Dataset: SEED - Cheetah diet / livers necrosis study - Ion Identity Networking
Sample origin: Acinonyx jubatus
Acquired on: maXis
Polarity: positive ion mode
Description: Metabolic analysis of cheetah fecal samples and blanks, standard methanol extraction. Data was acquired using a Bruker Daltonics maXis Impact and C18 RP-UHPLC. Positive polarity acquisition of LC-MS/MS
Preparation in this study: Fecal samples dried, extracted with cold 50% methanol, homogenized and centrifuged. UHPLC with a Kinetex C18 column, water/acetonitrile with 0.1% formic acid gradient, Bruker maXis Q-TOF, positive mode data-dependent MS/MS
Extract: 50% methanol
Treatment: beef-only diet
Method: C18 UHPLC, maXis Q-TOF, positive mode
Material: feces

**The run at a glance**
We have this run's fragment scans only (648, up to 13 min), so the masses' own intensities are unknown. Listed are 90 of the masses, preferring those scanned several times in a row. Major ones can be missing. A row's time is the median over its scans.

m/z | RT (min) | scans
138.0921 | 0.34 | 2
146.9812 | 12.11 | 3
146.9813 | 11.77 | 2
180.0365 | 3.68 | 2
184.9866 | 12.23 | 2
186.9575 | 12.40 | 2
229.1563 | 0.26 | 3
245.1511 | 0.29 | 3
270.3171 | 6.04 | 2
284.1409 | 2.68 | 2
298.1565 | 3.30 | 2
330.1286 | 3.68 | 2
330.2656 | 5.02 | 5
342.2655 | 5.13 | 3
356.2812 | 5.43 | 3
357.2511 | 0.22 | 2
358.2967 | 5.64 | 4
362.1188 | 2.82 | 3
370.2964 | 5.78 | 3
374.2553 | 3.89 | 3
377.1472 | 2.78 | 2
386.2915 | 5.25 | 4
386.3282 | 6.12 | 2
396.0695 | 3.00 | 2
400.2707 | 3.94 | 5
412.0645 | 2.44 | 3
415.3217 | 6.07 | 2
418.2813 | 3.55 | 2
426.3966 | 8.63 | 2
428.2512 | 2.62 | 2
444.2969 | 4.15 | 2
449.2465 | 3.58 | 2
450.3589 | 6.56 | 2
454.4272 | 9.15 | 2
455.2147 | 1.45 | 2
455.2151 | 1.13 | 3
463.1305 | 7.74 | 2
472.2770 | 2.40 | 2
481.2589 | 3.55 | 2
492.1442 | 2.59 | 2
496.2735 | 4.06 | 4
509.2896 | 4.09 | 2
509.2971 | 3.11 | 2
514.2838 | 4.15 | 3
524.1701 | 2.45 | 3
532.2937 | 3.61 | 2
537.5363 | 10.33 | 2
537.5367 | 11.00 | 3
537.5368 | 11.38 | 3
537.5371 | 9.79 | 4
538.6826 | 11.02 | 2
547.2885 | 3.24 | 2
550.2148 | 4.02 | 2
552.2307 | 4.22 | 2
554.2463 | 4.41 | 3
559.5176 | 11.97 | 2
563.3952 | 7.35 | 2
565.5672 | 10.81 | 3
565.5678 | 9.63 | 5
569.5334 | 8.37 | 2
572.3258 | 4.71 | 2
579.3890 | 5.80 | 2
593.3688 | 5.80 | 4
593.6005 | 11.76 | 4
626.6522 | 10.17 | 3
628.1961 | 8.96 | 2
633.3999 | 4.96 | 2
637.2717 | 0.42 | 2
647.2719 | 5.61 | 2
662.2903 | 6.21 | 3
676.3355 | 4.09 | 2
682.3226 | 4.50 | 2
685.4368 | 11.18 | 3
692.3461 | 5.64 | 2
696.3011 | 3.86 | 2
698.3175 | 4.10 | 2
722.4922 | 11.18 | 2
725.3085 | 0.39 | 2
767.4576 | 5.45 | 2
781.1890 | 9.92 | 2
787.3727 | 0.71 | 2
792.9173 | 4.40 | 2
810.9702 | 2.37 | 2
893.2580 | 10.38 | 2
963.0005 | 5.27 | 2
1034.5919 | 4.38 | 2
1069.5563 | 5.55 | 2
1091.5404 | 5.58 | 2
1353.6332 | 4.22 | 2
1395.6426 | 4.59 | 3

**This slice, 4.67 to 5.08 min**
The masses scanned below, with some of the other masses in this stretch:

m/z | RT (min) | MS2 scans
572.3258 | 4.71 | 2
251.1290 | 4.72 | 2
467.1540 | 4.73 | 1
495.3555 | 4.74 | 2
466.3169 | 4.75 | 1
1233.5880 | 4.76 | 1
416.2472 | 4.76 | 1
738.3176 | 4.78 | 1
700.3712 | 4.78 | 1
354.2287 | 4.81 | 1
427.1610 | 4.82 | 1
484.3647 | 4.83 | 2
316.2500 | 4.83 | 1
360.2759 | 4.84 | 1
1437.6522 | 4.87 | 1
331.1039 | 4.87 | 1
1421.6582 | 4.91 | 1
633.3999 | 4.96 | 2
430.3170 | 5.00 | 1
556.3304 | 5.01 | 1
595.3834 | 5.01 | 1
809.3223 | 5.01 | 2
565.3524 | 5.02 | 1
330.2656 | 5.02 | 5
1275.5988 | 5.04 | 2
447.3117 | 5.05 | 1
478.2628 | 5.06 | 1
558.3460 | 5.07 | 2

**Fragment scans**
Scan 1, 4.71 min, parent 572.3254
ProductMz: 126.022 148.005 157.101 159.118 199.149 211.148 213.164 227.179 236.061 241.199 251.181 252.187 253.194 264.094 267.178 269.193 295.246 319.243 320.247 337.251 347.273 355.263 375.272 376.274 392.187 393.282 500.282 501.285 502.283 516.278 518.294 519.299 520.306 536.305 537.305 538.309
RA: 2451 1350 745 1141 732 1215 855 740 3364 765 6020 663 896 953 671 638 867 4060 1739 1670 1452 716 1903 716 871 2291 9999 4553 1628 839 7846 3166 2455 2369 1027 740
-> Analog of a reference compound (CC(CCC(O)C(C)C(=O)NCCS(=O)(=O)O)C1CCC2C3C(O)CC4CC(O)CCC4(C)C3CC(O)C12C); mass difference -2.0157, -H2. Formula C29H49NO8S, [M+H]+. Likely change: two fewer hydrogens (one more ring or double bond). The scaffold is a hypothesis.
Assigned peaks:
536.305: C29H46NO6S+ (2 H2O lost)
518.294: C29H44NO5S+ (3 H2O lost)
502.283: C25H44NO7S+ (C4H6O lost)
500.282: C29H42NO4S+
347.273: C26H35+
264.094: C10H18NO5S+
253.194: C19H25+
251.181: C19H23+
236.061: C8H14NO5S+
227.179: C17H23+
213.164: C16H21+
211.148: C16H19+
199.149: C15H19+
159.118: C12H15+
157.101: C12H13+
126.022: C2H8NO3S+

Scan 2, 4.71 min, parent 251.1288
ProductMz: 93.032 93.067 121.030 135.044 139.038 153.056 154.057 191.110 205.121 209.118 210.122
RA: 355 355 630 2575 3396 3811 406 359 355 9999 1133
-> Likely formula C14H18O4 ([M+H]+, ion C14H19O4+). (p = 0.79).
Assigned peaks:
209.118: C12H17O3+ (C2H2O lost)
153.056: C8H9O3+ (C6H10O lost)
139.038: C7H7O3+ (C7H12O lost)
135.044: C8H7O2+ (C6H12O2 lost)
121.030: C7H5O2+ (C7H14O2 lost)

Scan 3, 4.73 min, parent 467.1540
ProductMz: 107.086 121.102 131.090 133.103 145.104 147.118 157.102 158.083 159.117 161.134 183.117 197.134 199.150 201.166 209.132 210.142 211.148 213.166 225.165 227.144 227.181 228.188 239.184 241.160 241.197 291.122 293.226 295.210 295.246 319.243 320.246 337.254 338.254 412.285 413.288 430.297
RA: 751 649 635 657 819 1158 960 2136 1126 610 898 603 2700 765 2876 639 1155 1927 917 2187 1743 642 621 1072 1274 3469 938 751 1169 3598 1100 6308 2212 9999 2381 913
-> Best ion formula, uncertain: C20H28NaO11+. A better scan would help confirm this. Some main peaks are unassigned, so the spectrum may be mixed.

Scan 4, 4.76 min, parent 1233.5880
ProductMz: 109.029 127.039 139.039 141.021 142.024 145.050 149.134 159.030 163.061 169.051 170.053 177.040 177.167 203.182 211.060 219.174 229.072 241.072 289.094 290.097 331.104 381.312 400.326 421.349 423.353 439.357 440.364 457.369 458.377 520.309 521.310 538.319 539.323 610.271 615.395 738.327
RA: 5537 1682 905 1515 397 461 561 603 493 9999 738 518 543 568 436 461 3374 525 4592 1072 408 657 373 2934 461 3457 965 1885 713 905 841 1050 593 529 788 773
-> Likely formula C59H92O27 ([M+H]+, ion C59H93O27+). (p = 0.89). Likely class: Organooxygen compounds.
Assigned peaks:
457.369: C30H49O3+
439.357: C30H47O2+
421.349: C30H45O+
331.104: C14H19O9+
289.094: C12H17O8+
241.072: C11H13O6+
229.072: C10H13O6+
219.174: C15H23O+
211.060: C10H11O5+
203.182: C15H23+
177.040: C6H9O6+
169.051: C8H9O4+
163.061: C6H11O5+
159.030: C6H7O5+
149.134: C11H17+
145.050: C6H9O4+
139.039: C7H7O3+
127.039: C6H7O3+
109.029: C6H5O2+
Ranked candidates for C59H92O27 [M+H]+:
CC(=O)OCC1OC(OC2C(O)COC(OC3C(O)C(C)(C)CC4C5=CCC6C7(C)CCC(OC8OC(C(=O)O)C(O)C(O)C8OC8OC(CO)C(O)C(O)C8O)C(C)(CO)C7CCC6(C)C5(C)CCC43C)C2O)C(O)C(OC(C)=O)C1OC(C)=O (in silico) (12%)
CC(=O)OCC1OC(OC2C(O)COC(OC3C(O)C(C)(C)CC4C5=CCC6C7(C)CCC(OC8OC(C(=O)O)C(O)C(O)C8OC8OC(CO)C(O)C(O)C8O)C(C)(CO)C7CCC6(C)C5(C)CCC43C)C2O)C(OC(C)=O)C(OC(C)=O)C1O (in silico) (5%)
not listed (83%)

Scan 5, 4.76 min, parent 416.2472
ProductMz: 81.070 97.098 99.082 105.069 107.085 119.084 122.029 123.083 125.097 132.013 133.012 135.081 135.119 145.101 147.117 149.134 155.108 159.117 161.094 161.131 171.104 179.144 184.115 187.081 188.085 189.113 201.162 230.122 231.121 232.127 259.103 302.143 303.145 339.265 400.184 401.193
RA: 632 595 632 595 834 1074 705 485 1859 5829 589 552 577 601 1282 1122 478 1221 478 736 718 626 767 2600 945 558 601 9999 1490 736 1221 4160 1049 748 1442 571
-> Best ion formula, uncertain: C21H38NO5S+. A better scan would help confirm this. (p = 0.71).
Assigned peaks:
302.143: C14H24NO4S+ (C7H14O lost)
259.103: C12H19O4S+ (C9H19NO lost)
231.121: C11H19O5+ (C10H19NS lost)
230.122: C11H20NO2S+ (C10H18O3 lost)
189.113: C9H17O4+
187.081: C9H15O2S+
184.115: C10H18NS+
179.144: C12H19O+
159.117: C12H15+
155.108: C9H15O2+
149.134: C11H17+
147.117: C11H15+
145.101: C11H13+
135.119: C10H15+
135.081: C9H11O+
133.012: C8H5S+
125.097: C8H13O+
119.084: C9H11+
107.085: C8H11+
105.069: C8H9+
99.082: C6H11O+
81.070: C6H9+

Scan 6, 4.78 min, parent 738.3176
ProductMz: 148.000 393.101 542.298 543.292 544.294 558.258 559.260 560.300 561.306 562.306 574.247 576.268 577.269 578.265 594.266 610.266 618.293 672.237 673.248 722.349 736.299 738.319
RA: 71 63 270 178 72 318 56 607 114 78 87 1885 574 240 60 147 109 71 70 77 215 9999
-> Precursor loses C6H10O5 to 576.268, C6H12O6 to 558.258. Formula candidates: C32H52NO18+ 0.44; C39H48NO13+ 0.10. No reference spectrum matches.

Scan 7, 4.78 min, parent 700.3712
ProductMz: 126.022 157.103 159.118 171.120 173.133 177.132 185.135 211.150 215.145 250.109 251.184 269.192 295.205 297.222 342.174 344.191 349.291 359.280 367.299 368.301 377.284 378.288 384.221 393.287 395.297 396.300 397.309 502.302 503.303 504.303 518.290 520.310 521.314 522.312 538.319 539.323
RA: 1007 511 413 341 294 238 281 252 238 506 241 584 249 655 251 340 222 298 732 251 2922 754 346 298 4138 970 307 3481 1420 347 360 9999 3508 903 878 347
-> Precursor loses C6H12O6 to 520.310. Formula candidates: C38H54NO11+ 0.18. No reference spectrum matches.

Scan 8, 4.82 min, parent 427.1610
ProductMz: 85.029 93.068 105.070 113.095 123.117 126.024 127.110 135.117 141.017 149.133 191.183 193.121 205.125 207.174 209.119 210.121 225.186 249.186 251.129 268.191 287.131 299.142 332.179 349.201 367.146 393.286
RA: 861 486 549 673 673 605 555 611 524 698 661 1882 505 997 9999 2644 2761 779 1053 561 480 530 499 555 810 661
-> Ion formula C20H27O10+; adduct and structure open. A better scan would help confirm this. (p = 0.95).
Assigned peaks:
287.131: C17H19O4+ (C3H8O6 lost)
251.129: C14H19O4+ (C6H8O6 lost)
249.186: C16H25O2+ (C4H2O8 lost)
209.119: C12H17O3+
207.174: C14H23O+
205.125: C13H17O2+
149.133: C11H17+
135.117: C10H15+
123.117: C9H15+
113.095: C7H13O+
105.070: C8H9+
85.029: C4H5O2+

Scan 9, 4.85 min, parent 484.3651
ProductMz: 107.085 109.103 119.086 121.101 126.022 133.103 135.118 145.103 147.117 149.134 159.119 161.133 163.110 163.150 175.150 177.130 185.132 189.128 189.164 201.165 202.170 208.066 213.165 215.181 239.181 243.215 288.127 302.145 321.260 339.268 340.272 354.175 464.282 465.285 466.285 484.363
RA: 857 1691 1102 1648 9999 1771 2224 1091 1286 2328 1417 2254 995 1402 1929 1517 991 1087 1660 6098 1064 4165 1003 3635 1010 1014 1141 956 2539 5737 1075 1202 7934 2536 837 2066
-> Best ion formula, uncertain: C27H50NO6+. A better scan would help confirm this. (p = 0.76).
Assigned peaks:
484.363: C27H50NO6+ precursor
339.268: C24H35O+
321.260: C24H33+
239.181: C18H23+
215.181: C16H23+
213.165: C16H21+
201.165: C15H21+
189.164: C14H21+
189.128: C13H17O+
185.132: C14H17+
177.130: C12H17O+
175.150: C13H19+
163.150: C12H19+
161.133: C12H17+
159.119: C12H15+
149.134: C11H17+
147.117: C11H15+
145.103: C11H13+
135.118: C10H15+
133.103: C10H13+
121.101: C9H13+
119.086: C9H11+
109.103: C8H13+
107.085: C8H11+

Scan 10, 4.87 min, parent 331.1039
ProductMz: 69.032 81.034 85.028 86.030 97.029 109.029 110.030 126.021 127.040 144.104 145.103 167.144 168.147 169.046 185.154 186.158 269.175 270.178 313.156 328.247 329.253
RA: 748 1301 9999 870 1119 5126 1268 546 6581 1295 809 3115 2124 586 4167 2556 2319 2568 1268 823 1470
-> Ion formula C14H19O9+; adduct and structure open. (p = 0.94). Likely class: Carboxylic acids and derivatives. A better scan would help confirm this.
Assigned peaks:
145.103: C11H13+ (C3H6O9 lost)
127.040: C6H7O3+
109.029: C6H5O2+
97.029: C5H5O2+
85.028: C4H5O2+
81.034: C5H5O+
Ranked candidates for C14H20O10 [M+H-H2O]+:
CC(=O)OCC1OC(O)C(OC(C)=O)C(OC(C)=O)C1OC(C)=O (15%)
not listed (85%)

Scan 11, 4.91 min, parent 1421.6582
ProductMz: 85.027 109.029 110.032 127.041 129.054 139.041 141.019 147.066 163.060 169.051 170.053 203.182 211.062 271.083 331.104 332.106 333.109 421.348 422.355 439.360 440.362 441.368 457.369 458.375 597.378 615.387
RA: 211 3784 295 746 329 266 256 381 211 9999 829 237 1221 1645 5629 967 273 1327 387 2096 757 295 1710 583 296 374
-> Best ion formula, uncertain: C70H98N10NaO16S2+. This ion alone may not settle the call. (p = 0.60).
Assigned peaks:
127.041: C6H7O3+
109.029: C6H5O2+

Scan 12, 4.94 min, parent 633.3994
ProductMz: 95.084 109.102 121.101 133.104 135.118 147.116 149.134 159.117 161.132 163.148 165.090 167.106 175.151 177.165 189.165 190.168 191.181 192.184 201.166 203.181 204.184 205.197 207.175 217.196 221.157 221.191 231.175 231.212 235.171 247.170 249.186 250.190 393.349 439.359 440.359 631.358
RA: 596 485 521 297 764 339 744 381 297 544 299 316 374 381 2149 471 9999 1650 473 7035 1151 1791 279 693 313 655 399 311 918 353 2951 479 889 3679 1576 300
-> Likely Calenduloside E, CC1(C)CCC2(C(=O)O)CCC3(C)C(=CCC4C5(C)CCC(OC6OC(C(=O)O)C(O)C(O)C6O)C(C)(C)C5CCC43C)C2C1 or a close isomer (C36H56O9, [M+H]+). (p = 0.79). Likely class: Prenol lipids.
Assigned peaks:
439.359: C30H47O2+ (C6H10O7 lost)
249.186: C16H25O2+
235.171: C15H23O2+
221.191: C15H25O+
217.196: C16H25+
205.197: C15H25+
203.181: C15H23+
201.166: C15H21+
191.181: C14H23+
189.165: C14H21+
163.148: C12H19+
149.134: C11H17+
135.118: C10H15+
121.101: C9H13+
109.102: C8H13+

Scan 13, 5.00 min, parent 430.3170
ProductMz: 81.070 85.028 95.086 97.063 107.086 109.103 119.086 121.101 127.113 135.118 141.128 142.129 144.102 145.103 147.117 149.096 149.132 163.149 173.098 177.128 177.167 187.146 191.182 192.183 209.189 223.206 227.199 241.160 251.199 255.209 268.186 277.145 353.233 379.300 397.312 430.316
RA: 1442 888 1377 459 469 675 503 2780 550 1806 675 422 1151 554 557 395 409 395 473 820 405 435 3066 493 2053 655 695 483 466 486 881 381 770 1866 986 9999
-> Ion formula C23H44NO6+; adduct and structure open. (p = 0.95).
Assigned peaks:
430.316: C23H44NO6+ precursor
353.233: C20H33O5+
227.199: C14H27O2+
223.206: C15H27O+
209.189: C14H25O+
191.182: C14H23+
177.128: C12H17O+
173.098: C12H13O+
163.149: C12H19+
149.132: C11H17+
149.096: C10H13O+
147.117: C11H15+
144.102: C7H14NO2+
141.128: C9H17O+
135.118: C10H15+
127.113: C8H15O+
121.101: C9H13+
119.086: C9H11+
109.103: C8H13+
107.086: C8H11+
95.086: C7H11+
85.028: C4H5O2+
81.070: C6H9+

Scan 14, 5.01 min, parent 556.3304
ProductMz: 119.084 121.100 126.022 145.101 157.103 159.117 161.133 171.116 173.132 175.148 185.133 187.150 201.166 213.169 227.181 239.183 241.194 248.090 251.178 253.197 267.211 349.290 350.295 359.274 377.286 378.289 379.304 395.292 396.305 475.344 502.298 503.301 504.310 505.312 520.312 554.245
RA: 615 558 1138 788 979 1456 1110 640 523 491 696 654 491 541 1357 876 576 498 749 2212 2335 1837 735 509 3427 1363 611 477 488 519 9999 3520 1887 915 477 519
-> Likely formula C29H49NO7S ([M+H]+, ion C29H50NO7S+). (p = 0.74). Likely class: Steroids and steroid derivatives.
Assigned peaks:
520.312: C29H46NO5S+ (2 H2O lost)
502.298: C29H44NO4S+ (3 H2O lost)
475.344: C29H47O5+ (H3NO2S lost)
395.292: C27H39O2+
359.274: C27H35+
267.211: C20H27+
251.178: C19H23+
241.194: C18H25+
227.181: C17H23+
213.169: C13H25S+
187.150: C14H19+
185.133: C14H17+
175.148: C13H19+
173.132: C13H17+
171.116: C13H15+
161.133: C12H17+
159.117: C12H15+
157.103: C12H13+
145.101: C11H13+
126.022: C2H8NO3S+
119.084: C9H11+
Ranked candidates for C29H49NO7S [M+H]+:
CC(=CCCC(C)C1CCC2C3C(O)CC4CC(O)CCC4(C)C3CC(O)C12C)C(=O)NCCS(=O)(=O)O (in silico) (12%)
not listed (88%)

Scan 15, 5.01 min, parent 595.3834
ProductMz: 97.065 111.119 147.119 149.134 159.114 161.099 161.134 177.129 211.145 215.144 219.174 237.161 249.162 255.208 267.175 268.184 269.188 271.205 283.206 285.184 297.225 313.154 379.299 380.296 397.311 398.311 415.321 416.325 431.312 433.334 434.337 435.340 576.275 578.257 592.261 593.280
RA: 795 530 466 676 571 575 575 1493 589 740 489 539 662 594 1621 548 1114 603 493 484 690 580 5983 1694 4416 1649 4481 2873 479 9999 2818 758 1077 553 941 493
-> Likely formula C33H54O9 ([M+H]+, ion C33H55O9+). (p = 0.90). Likely class: Steroids and steroid derivatives.
Assigned peaks:
433.334: C27H45O4+ (C6H10O5 lost)
415.321: C27H43O3+ (C6H12O6 lost)
397.311: C27H41O2+ (C6H14O7 lost)
313.154: C12H25O9+
297.225: C21H29O+
285.184: C19H25O2+
283.206: C20H27O+
271.205: C19H27O+
269.188: C19H25O+
267.175: C19H23O+
249.162: C19H21+
219.174: C15H23O+
215.144: C15H19O+
177.129: C12H17O+
161.134: C12H17+
149.134: C11H17+
147.119: C11H15+
111.119: C8H15+
97.065: C6H9O+

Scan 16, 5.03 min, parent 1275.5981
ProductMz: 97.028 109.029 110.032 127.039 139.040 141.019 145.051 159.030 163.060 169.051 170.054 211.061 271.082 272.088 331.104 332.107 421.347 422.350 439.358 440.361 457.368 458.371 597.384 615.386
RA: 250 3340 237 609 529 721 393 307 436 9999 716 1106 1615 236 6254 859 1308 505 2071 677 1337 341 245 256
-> Likely Soyasaponin Af, CC(=O)OCC1OC(OC2C(O)COC(OC3C(O)C(C)(C)CC4C5=CCC6C7(C)CCC(OC8OC(C(=O)O)C(O)C(O)C8OC8OC(CO)C(O)C(O)C8O)C(C)(CO)C7CCC6(C)C5(C)CCC43C)C2O)C(OC(C)=O)C(OC(C)=O)C1OC(C)=O or a close isomer (C61H94O28, [M+H]+). (p = 0.78). Likely class: Organooxygen compounds.
Assigned peaks:
457.368: C30H49O3+
439.358: C30H47O2+
421.347: C30H45O+
331.104: C14H19O9+
271.082: C12H15O7+
211.061: C10H11O5+
169.051: C8H9O4+
163.060: C6H11O5+
141.019: C6H5O4+
139.040: C7H7O3+
127.039: C6H7O3+
109.029: C6H5O2+

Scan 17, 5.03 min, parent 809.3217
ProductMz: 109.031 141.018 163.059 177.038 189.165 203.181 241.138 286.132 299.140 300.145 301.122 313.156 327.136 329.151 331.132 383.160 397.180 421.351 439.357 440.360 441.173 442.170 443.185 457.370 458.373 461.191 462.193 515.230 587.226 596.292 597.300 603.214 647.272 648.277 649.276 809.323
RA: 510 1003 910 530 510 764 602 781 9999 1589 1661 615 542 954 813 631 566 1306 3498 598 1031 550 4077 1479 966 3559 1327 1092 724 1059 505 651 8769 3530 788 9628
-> Best ion formula, uncertain: C40H49N4O14+. (p = 0.58).
Assigned peaks:
809.323: C40H49N4O14+ precursor
329.151: C18H21N2O4+
313.156: C18H21N2O3+
286.132: C13H20NO6+
241.138: C8H21N2O6+
203.181: C15H23+
189.165: C14H21+
141.018: C6H5O4+
109.031: C6H5O2+

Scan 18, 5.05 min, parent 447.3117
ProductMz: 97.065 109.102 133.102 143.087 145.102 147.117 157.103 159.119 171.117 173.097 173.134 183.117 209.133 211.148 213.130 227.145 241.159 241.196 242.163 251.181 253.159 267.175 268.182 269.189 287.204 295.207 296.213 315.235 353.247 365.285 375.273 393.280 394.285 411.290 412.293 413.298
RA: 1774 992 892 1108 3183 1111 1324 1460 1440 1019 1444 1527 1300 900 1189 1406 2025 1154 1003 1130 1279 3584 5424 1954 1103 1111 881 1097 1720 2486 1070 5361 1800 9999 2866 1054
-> [M+H]+ of C27H42O5; best candidate, uncertain: 7alpha,12alpha-dihydroxy-3-oxocholest-4-en-27-oic acid, CC(CCCC(C)C1CCC2C3C(O)CC4=CC(=O)CCC4(C)C3CC(O)C12C)C(=O)O. (p = 0.59). Likely class: Steroids and steroid derivatives.
Assigned peaks:
411.290: C27H39O3+ (2 H2O lost)
393.280: C27H37O2+ (3 H2O lost)
375.273: C27H35O+
365.285: C26H37O+
353.247: C24H33O2+
315.235: C21H31O2+ (C6H12O3 lost)
287.204: C19H27O2+ (C8H16O3 lost)
269.189: C19H25O+ (C8H18O4 lost)
241.196: C18H25+
241.159: C17H21O+
227.145: C16H19O+
213.130: C15H17O+
211.148: C16H19+
209.133: C16H17+
183.117: C14H15+
173.134: C13H17+
173.097: C12H13O+
171.117: C13H15+
157.103: C12H13+
147.117: C11H15+
145.102: C11H13+
143.087: C11H11+
133.102: C10H13+
109.102: C8H13+
97.065: C6H9O+
Ranked candidates for C27H42O5 [M+H]+:
7alpha,12alpha-dihydroxy-3-oxocholest-4-en-27-oic acid, CC(CCCC(C)C1CCC2C3C(O)CC4=CC(=O)CCC4(C)C3CC(O)C12C)C(=O)O (59%)
CC(CCC(=O)C(C)(C)O)C1CCC2C3C(O)CC4=CC(=O)CCC4(C)C3CC(O)C12C (5%)
not listed (36%)

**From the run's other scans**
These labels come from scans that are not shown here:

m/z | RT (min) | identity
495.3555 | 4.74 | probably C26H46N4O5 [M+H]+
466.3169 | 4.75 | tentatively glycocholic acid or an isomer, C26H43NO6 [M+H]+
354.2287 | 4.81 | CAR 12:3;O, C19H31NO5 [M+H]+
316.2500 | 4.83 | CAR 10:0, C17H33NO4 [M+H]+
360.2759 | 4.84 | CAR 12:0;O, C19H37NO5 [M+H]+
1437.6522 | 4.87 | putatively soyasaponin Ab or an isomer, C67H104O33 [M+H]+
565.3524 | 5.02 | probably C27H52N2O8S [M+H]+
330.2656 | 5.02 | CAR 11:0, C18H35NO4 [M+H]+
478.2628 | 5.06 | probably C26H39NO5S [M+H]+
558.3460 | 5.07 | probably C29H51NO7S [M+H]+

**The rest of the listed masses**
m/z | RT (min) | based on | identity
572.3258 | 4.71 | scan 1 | probably C29H49NO8S [M+H]+
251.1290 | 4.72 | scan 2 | probably C14H18O4 [M+H]+
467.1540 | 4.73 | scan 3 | tentatively C20H28NaO11+ (the spectrum may be mixed)
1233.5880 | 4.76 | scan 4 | probably C59H92O27 [M+H]+
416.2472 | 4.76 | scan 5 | tentatively C21H38NO5S+
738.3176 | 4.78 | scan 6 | unknown
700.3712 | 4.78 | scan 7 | unknown
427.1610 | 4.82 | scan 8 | probably C20H27O10+
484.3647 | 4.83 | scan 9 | tentatively C27H50NO6+
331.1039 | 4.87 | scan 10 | probably C14H19O9+
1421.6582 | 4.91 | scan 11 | tentatively C70H98N10NaO16S2+
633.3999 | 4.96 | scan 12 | likely Calenduloside E or an isomer, C36H56O9 [M+H]+
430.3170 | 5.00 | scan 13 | C23H44NO6+
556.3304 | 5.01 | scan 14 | probably C29H49NO7S [M+H]+
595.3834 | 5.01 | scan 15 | probably C33H54O9 [M+H]+
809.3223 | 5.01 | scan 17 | tentatively C40H49N4O14+
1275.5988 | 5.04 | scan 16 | likely Soyasaponin Af or an isomer, C61H94O28 [M+H]+
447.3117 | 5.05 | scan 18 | tentatively 7alpha,12alpha-dihydroxy-3-oxocholest-4-en-27-oic acid, C27H42O5 [M+H]+